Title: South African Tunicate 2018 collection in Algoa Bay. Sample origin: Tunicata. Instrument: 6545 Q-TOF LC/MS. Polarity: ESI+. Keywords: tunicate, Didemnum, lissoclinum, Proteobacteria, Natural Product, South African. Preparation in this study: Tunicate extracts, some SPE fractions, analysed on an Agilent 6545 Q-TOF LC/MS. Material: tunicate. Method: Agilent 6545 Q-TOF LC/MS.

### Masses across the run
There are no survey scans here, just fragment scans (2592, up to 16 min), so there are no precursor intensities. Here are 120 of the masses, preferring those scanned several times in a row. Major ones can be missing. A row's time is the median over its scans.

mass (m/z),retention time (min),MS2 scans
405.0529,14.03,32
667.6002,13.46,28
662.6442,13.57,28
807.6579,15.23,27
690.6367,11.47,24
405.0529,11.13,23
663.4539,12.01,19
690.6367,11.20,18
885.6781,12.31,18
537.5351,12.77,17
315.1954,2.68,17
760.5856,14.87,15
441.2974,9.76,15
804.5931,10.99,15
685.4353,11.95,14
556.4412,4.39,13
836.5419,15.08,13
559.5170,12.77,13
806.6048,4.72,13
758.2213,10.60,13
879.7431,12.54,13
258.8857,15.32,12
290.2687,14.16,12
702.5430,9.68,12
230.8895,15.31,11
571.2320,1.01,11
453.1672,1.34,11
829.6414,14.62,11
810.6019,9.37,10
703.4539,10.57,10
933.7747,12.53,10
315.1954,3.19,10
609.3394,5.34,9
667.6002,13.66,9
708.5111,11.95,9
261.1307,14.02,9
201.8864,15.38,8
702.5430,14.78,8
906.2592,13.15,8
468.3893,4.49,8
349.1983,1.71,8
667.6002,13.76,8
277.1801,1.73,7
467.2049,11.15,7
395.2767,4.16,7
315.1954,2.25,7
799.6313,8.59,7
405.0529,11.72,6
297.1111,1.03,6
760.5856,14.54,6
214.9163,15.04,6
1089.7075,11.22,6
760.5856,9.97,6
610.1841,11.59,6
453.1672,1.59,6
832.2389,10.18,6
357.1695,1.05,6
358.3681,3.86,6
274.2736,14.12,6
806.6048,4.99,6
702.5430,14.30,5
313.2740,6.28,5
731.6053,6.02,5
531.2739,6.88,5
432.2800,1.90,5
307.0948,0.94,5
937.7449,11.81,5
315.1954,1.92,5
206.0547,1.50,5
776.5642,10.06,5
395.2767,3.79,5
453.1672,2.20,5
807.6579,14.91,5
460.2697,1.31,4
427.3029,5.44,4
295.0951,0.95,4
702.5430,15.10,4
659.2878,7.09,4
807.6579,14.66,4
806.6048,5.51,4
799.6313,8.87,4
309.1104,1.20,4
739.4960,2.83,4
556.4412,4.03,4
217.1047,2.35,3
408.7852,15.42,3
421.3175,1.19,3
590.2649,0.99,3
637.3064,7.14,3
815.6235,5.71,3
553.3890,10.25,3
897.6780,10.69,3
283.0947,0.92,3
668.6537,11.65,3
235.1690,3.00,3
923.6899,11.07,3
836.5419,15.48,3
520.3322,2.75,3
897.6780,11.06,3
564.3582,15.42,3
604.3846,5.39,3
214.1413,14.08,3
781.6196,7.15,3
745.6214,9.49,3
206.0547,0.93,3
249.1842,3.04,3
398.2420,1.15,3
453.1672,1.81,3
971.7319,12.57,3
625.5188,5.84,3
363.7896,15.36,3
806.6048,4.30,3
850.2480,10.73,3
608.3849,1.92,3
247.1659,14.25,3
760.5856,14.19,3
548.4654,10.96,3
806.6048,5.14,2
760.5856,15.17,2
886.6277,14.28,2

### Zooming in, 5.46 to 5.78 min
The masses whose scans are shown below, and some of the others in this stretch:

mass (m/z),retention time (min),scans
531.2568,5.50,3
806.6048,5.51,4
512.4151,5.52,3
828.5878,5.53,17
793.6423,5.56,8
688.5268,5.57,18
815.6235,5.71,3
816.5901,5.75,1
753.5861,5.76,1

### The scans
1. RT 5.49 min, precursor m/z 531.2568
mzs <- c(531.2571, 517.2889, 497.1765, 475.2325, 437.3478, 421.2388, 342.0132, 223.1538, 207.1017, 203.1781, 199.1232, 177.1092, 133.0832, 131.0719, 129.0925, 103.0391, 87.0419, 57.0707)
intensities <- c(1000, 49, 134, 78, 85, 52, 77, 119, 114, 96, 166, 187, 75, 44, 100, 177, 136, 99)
Fragments with one fitting formula: 103.0391 C4H7O3+, 57.0707 C4H9+. Formula: undetermined. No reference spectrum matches.

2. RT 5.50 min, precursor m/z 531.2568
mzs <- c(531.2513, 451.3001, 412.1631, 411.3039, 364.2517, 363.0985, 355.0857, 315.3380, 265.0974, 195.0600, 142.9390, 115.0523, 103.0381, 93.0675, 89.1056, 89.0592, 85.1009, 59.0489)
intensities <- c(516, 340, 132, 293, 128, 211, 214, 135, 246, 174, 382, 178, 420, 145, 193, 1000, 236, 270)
Losses from the precursor: SO3 to 451.3001. Fragments with one fitting formula: 103.0381 C4H7O3+, 89.0592 C4H9O2+, 85.1009 C6H13+, 59.0489 C3H7O+. Often a marker: 89.0592 (polyethylene glycol unit); isomers are possible. Formula: undetermined. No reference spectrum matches.

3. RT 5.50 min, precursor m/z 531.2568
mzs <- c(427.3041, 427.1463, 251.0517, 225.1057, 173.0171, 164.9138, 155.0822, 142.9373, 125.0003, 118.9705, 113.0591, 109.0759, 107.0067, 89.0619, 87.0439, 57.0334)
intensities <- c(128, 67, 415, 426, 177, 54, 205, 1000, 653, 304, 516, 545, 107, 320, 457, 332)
Fragments with one fitting formula: 109.0759 C6H9N2+, 87.0439 C4H7O2+, 57.0334 C3H5O+. Formula: undetermined. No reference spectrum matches.

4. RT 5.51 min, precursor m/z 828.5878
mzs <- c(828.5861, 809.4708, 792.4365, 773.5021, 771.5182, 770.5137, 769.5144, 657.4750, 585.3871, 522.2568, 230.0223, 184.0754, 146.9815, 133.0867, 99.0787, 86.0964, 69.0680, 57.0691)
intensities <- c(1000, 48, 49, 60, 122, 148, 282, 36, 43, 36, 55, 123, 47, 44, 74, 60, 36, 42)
Best ion formula, uncertain: C47H84NNaO7P+.
Assigned peaks:
- 828.5861 C47H84NNaO7P+ (precursor)
- 771.5182 C43H75NNaO7P+•
- 769.5144 C44H75NaO7P+ loss of C3H9N
- 585.3871 C30H59NaO7P+
- 522.2568 C25H42NNaO7P+
- 184.0754 C12H10NO+
- 146.9815 C2H5NaO4P+
- 86.0964 C5H12N+
- 57.0691 C4H9+

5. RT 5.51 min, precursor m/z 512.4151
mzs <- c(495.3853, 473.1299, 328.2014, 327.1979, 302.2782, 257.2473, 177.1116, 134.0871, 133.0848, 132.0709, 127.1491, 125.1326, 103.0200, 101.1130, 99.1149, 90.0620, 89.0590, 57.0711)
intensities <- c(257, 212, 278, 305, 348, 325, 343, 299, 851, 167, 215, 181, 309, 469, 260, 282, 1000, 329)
Ion C26H58NO8+, likely [M+NH4]+ of C26H54O8; structure open.

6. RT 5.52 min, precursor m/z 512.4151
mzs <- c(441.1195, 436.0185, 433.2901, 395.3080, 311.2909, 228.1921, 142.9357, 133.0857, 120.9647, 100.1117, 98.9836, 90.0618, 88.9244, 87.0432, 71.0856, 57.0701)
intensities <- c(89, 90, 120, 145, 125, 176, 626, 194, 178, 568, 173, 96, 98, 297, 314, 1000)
The ion is C26H58NO8+. Class: Organooxygen compounds. This scan alone may not settle the call.
Assigned peaks:
- 133.0857 C6H13O3+
- 87.0432 C4H7O2+
- 71.0856 C5H11+
- 57.0701 C4H9+

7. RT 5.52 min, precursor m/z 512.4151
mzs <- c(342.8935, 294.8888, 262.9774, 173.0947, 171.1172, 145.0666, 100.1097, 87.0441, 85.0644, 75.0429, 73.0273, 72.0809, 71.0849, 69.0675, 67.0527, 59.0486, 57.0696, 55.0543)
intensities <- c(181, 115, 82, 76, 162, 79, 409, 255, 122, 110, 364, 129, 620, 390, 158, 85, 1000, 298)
[M+NH4]+ of C26H54O8; a weak lead is Dodecylheptaglycol, CCCCCCCCCCCCOCCOCCOCCOCCOCCOCCOCCO or something close to it.
Assigned peaks:
- 171.1172 C13H15+
- 87.0441 C4H7O2+
- 85.0644 C5H9O+
- 71.0849 C5H11+
- 59.0486 C3H7O+
- 57.0696 C4H9+
- 55.0543 C4H7+

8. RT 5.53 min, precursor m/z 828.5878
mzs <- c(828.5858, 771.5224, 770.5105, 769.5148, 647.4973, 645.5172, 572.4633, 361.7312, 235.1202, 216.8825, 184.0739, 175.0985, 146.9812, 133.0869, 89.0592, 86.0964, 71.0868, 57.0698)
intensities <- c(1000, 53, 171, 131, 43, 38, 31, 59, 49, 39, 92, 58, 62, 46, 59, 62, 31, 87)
Best ion formula, uncertain: C47H84NNaO7P+.
Assigned peaks:
- 828.5858 C47H84NNaO7P+ (precursor)
- 770.5105 C43H74NNaO7P+ loss of C4H10
- 769.5148 C44H75NaO7P+ loss of C3H9N
- 572.4633 C34H63NNaO4+
- 235.1202 C13H17NO3+•
- 175.0985 C11H13NO+•
- 146.9812 C2H5NaO4P+
- 86.0964 C5H12N+
- 57.0698 C4H9+

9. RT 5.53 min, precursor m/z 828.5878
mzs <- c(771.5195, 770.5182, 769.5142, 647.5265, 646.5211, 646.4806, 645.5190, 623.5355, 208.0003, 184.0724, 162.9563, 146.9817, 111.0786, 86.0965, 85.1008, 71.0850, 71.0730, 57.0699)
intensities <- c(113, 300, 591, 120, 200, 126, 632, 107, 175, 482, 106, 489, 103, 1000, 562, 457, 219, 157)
Best ion formula, uncertain: C47H84NNaO7P+.
Assigned peaks:
- 770.5182 C44H76NaO7P+•
- 769.5142 C44H75NaO7P+ loss of C3H9N
- 146.9817 C2H5NaO4P+
- 111.0786 C5H12NaO+
- 86.0965 C5H12N+
- 85.1008 C6H13+
- 71.0850 C5H11+
- 57.0699 C4H9+

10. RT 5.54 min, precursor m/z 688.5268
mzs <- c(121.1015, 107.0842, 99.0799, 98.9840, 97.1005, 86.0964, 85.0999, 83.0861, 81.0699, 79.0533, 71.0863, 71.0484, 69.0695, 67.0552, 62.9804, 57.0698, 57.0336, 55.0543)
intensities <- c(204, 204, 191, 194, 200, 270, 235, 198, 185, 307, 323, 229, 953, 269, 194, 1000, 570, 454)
Best ion formula, uncertain: C38H75NO7P+.
Assigned peaks:
- 121.1015 C9H13+
- 99.0799 C6H11O+
- 98.9840 H4O4P+
- 97.1005 C7H13+
- 86.0964 C5H12N+
- 83.0861 C6H11+
- 81.0699 C6H9+
- 79.0533 C6H7+
- 71.0863 C5H11+
- 71.0484 C4H7O+
- 69.0695 C5H9+
- 67.0552 C5H7+
- 57.0698 C4H9+
- 57.0336 C3H5O+
- 55.0543 C4H7+

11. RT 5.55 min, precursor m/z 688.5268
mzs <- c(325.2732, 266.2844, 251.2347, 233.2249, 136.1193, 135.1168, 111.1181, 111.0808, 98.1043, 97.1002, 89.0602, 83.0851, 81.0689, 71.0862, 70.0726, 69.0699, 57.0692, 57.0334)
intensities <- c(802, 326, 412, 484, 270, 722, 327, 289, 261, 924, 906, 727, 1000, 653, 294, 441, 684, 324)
Tentatively the lipid PE 33:0 (C38H76NO8P, [M+H-H2O]+).
Assigned peaks:
- 325.2732 C20H37O3+
- 266.2844 C18H36N+
- 233.2249 C17H29+
- 135.1168 C10H15+
- 111.0808 C7H11O+
- 97.1002 C7H13+
- 83.0851 C6H11+
- 81.0689 C6H9+
- 71.0862 C5H11+
- 69.0699 C5H9+
- 57.0692 C4H9+
- 57.0334 C3H5O+

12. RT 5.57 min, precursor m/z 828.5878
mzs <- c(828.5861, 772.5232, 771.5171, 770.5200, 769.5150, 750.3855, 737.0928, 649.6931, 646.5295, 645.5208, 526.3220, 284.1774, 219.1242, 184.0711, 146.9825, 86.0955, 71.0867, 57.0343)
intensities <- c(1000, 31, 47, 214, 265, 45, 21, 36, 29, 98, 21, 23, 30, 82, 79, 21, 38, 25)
Ion C47H84NNaO7P+, likely [M+Na]+ of C47H84NO7P; structure open. Class: Glycerophospholipids.
Assigned peaks:
- 828.5861 C47H84NNaO7P+ (precursor)
- 771.5171 C43H75NNaO7P+•
- 770.5200 C44H76NaO7P+•
- 769.5150 C44H75NaO7P+ loss of C3H9N
- 219.1242 C13H17NO2+•
- 146.9825 C2H5NaO4P+
- 86.0955 C5H12N+
- 57.0343 C3H5O+

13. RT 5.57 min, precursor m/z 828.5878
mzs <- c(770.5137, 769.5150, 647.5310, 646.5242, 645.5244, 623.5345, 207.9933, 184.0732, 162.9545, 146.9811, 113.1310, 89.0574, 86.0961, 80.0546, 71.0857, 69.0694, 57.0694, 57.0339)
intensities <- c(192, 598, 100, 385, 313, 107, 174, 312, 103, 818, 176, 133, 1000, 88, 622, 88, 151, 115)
Best ion formula, uncertain: C47H84NNaO7P+.
Assigned peaks:
- 769.5150 C44H75NaO7P+ loss of C3H9N
- 146.9811 C2H5NaO4P+
- 86.0961 C5H12N+
- 71.0857 C5H11+
- 69.0694 C5H9+
- 57.0694 C4H9+
- 57.0339 C3H5O+

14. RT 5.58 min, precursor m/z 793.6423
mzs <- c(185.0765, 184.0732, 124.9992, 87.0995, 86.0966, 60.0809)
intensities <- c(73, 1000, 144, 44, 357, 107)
Ion C43H90N2O8P+, likely [M+NH4]+ of C43H86NO8P; structure open. Class: Glycerophospholipids.
Assigned peaks:
- 184.0732 C5H15NO4P+
- 124.9992 C2H6O4P+
- 86.0966 C5H12N+
- 60.0809 C3H10N+

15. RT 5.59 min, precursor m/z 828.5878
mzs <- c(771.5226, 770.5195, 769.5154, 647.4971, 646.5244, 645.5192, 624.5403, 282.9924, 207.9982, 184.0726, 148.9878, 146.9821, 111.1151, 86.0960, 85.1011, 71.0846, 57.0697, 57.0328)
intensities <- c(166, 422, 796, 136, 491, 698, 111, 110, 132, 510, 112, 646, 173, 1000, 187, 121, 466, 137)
Best ion formula, uncertain: C47H84NNaO7P+.
Assigned peaks:
- 770.5195 C44H76NaO7P+•
- 769.5154 C44H75NaO7P+ loss of C3H9N
- 207.9982 C3H8NNaO6P+
- 146.9821 C2H5NaO4P+
- 86.0960 C5H12N+
- 85.1011 C6H13+
- 71.0846 C5H11+
- 57.0697 C4H9+
- 57.0328 C3H5O+

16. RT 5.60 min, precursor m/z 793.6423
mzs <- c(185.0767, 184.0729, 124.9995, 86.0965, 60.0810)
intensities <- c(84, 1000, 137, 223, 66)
Ion C43H90N2O8P+, likely [M+NH4]+ of C43H86NO8P; structure open. Class: Glycerophospholipids.
Assigned peaks:
- 184.0729 C5H15NO4P+
- 124.9995 C2H6O4P+
- 86.0965 C5H12N+
- 60.0810 C3H10N+

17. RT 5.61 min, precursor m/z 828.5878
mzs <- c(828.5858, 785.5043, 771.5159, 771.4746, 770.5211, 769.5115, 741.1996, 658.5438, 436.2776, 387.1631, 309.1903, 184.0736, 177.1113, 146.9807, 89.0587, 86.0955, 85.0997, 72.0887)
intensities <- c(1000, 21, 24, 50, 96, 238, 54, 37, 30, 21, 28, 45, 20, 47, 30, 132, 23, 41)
Best ion formula, uncertain: C47H84NNaO7P+.
Assigned peaks:
- 828.5858 C47H84NNaO7P+ (precursor)
- 771.5159 C43H75NNaO7P+•
- 770.5211 C44H76NaO7P+•
- 769.5115 C44H75NaO7P+ loss of C3H9N
- 146.9807 C2H5NaO4P+
- 86.0955 C5H12N+

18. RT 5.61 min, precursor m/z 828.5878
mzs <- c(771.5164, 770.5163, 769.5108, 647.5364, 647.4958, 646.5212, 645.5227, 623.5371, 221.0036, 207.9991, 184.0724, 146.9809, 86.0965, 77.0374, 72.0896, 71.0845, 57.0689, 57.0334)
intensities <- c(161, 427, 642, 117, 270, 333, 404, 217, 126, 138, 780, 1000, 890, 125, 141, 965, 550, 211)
Best ion formula, uncertain: C47H84NNaO7P+.
Assigned peaks:
- 769.5108 C44H75NaO7P+ loss of C3H9N
- 207.9991 C3H8NNaO6P+
- 146.9809 C2H5NaO4P+
- 86.0965 C5H12N+
- 71.0845 C5H11+
- 57.0689 C4H9+
- 57.0334 C3H5O+

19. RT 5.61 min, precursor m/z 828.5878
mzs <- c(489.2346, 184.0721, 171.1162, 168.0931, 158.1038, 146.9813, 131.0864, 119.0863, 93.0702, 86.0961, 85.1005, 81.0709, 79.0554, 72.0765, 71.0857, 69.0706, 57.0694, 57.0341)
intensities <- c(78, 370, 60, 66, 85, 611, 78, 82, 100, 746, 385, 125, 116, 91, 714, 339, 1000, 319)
Best ion formula, uncertain: C47H84NNaO7P+.
Assigned peaks:
- 489.2346 C25H39NaO6P+
- 171.1162 C13H15+
- 146.9813 C2H5NaO4P+
- 131.0864 C10H11+
- 119.0863 C9H11+
- 93.0702 C7H9+
- 86.0961 C5H12N+
- 85.1005 C6H13+
- 71.0857 C5H11+
- 69.0706 C5H9+
- 57.0694 C4H9+
- 57.0341 C3H5O+

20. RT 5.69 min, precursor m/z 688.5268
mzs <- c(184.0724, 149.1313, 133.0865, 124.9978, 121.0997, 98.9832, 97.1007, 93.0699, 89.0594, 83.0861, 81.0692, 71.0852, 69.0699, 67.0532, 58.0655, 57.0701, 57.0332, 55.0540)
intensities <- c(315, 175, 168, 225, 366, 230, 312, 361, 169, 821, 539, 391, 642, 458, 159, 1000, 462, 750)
Ion C38H75NO7P+, likely [M+H]+ of C38H74NO7P; structure open.
Assigned peaks:
- 184.0724 C5H15NO4P+
- 98.9832 H4O4P+
- 97.1007 C7H13+
- 93.0699 C7H9+
- 83.0861 C6H11+
- 81.0692 C6H9+
- 71.0852 C5H11+
- 69.0699 C5H9+
- 67.0532 C5H7+
- 58.0655 C3H8N+
- 57.0701 C4H9+
- 57.0332 C3H5O+
- 55.0540 C4H7+

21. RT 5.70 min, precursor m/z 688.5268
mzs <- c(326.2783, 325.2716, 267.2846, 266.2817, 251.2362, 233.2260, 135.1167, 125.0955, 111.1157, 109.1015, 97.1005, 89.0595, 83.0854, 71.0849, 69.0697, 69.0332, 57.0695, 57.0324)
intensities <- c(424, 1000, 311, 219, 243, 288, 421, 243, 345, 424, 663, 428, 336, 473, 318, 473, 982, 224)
The ion is C38H75NO7P+. Class: Glycerophospholipids.
Assigned peaks:
- 251.2362 C17H31O+
- 233.2260 C17H29+
- 135.1167 C10H15+
- 125.0955 C8H13O+
- 109.1015 C8H13+
- 97.1005 C7H13+
- 83.0854 C6H11+
- 71.0849 C5H11+
- 69.0697 C5H9+
- 69.0332 C4H5O+
- 57.0695 C4H9+

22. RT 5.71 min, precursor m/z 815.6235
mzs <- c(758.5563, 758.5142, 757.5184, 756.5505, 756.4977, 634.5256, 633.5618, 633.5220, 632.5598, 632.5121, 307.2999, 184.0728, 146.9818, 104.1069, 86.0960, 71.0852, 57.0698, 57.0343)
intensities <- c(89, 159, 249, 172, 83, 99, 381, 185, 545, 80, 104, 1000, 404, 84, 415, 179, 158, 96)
Best ion formula, uncertain: C43H89N2NaO8P+. This ion alone may not settle the call.
Assigned peaks:
- 756.5505 C40H80NNaO8P+ loss of C3H9N
- 307.2999 C21H39O+
- 146.9818 C2H5NaO4P+
- 104.1069 C5H14NO+
- 86.0960 C5H12N+
- 71.0852 C5H11+
- 57.0698 C4H9+
- 57.0343 C3H5O+

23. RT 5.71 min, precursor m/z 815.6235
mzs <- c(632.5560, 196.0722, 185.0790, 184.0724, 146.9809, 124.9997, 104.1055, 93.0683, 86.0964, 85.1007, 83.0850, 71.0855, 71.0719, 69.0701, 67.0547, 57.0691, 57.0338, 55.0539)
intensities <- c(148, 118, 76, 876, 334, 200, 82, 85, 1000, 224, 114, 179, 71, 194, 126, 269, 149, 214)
Best ion formula, uncertain: C43H89N2NaO8P+. This ion alone may not settle the call.
Assigned peaks:
- 185.0790 C7H14NaO4+
- 86.0964 C5H12N+
- 85.1007 C6H13+
- 83.0850 C6H11+
- 71.0855 C5H11+
- 69.0701 C5H9+
- 67.0547 C5H7+
- 57.0691 C4H9+
- 57.0338 C3H5O+
- 55.0539 C4H7+

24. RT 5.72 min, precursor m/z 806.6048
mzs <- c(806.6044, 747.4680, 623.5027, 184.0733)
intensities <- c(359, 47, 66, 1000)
Best ion formula, uncertain: C47H85NO7P+. Class: Glycerophospholipids.
Assigned peaks:
- 806.6044 C47H85NO7P+ (precursor)
- 184.0733 C5H15NO4P+

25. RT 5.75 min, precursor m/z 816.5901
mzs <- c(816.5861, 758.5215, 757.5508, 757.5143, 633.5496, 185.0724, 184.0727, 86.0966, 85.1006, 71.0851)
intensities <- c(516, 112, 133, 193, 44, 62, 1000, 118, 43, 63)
The ion is C46H84NNaO7P+. Class: Glycerophospholipids. This ion alone may not settle the call.
Assigned peaks:
- 816.5861 C46H84NNaO7P+ (precursor)
- 758.5215 C43H76NaO7P+•
- 757.5143 C43H75NaO7P+ loss of C3H9N
- 86.0966 C5H12N+
- 85.1006 C6H13+
- 71.0851 C5H11+

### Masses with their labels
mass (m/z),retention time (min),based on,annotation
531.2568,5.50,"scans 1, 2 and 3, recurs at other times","unlabelled (perhaps background, or a peak's tail)"
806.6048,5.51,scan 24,tentatively C47H85NO7P+
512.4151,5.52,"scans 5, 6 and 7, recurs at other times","tentatively Dodecylheptaglycol or an isomer, C26H54O8 [M+NH4]+, usually a lab contaminant (perhaps background, or a peak's tail)"
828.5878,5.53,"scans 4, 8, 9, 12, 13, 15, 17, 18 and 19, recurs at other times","probably C47H84NO7P [M+Na]+ (perhaps background, or a peak's tail)"
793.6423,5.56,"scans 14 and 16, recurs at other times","probably C43H86NO8P [M+NH4]+ (perhaps background, or a peak's tail)"
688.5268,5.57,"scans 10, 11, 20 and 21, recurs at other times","tentatively PE 33:0, C38H76NO8P [M+H-H2O]+ (perhaps background, or a peak's tail)"
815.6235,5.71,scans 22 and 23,tentatively C43H89N2NaO8P+
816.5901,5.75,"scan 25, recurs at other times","probably C46H84NNaO7P+ (perhaps background, or a peak's tail)"
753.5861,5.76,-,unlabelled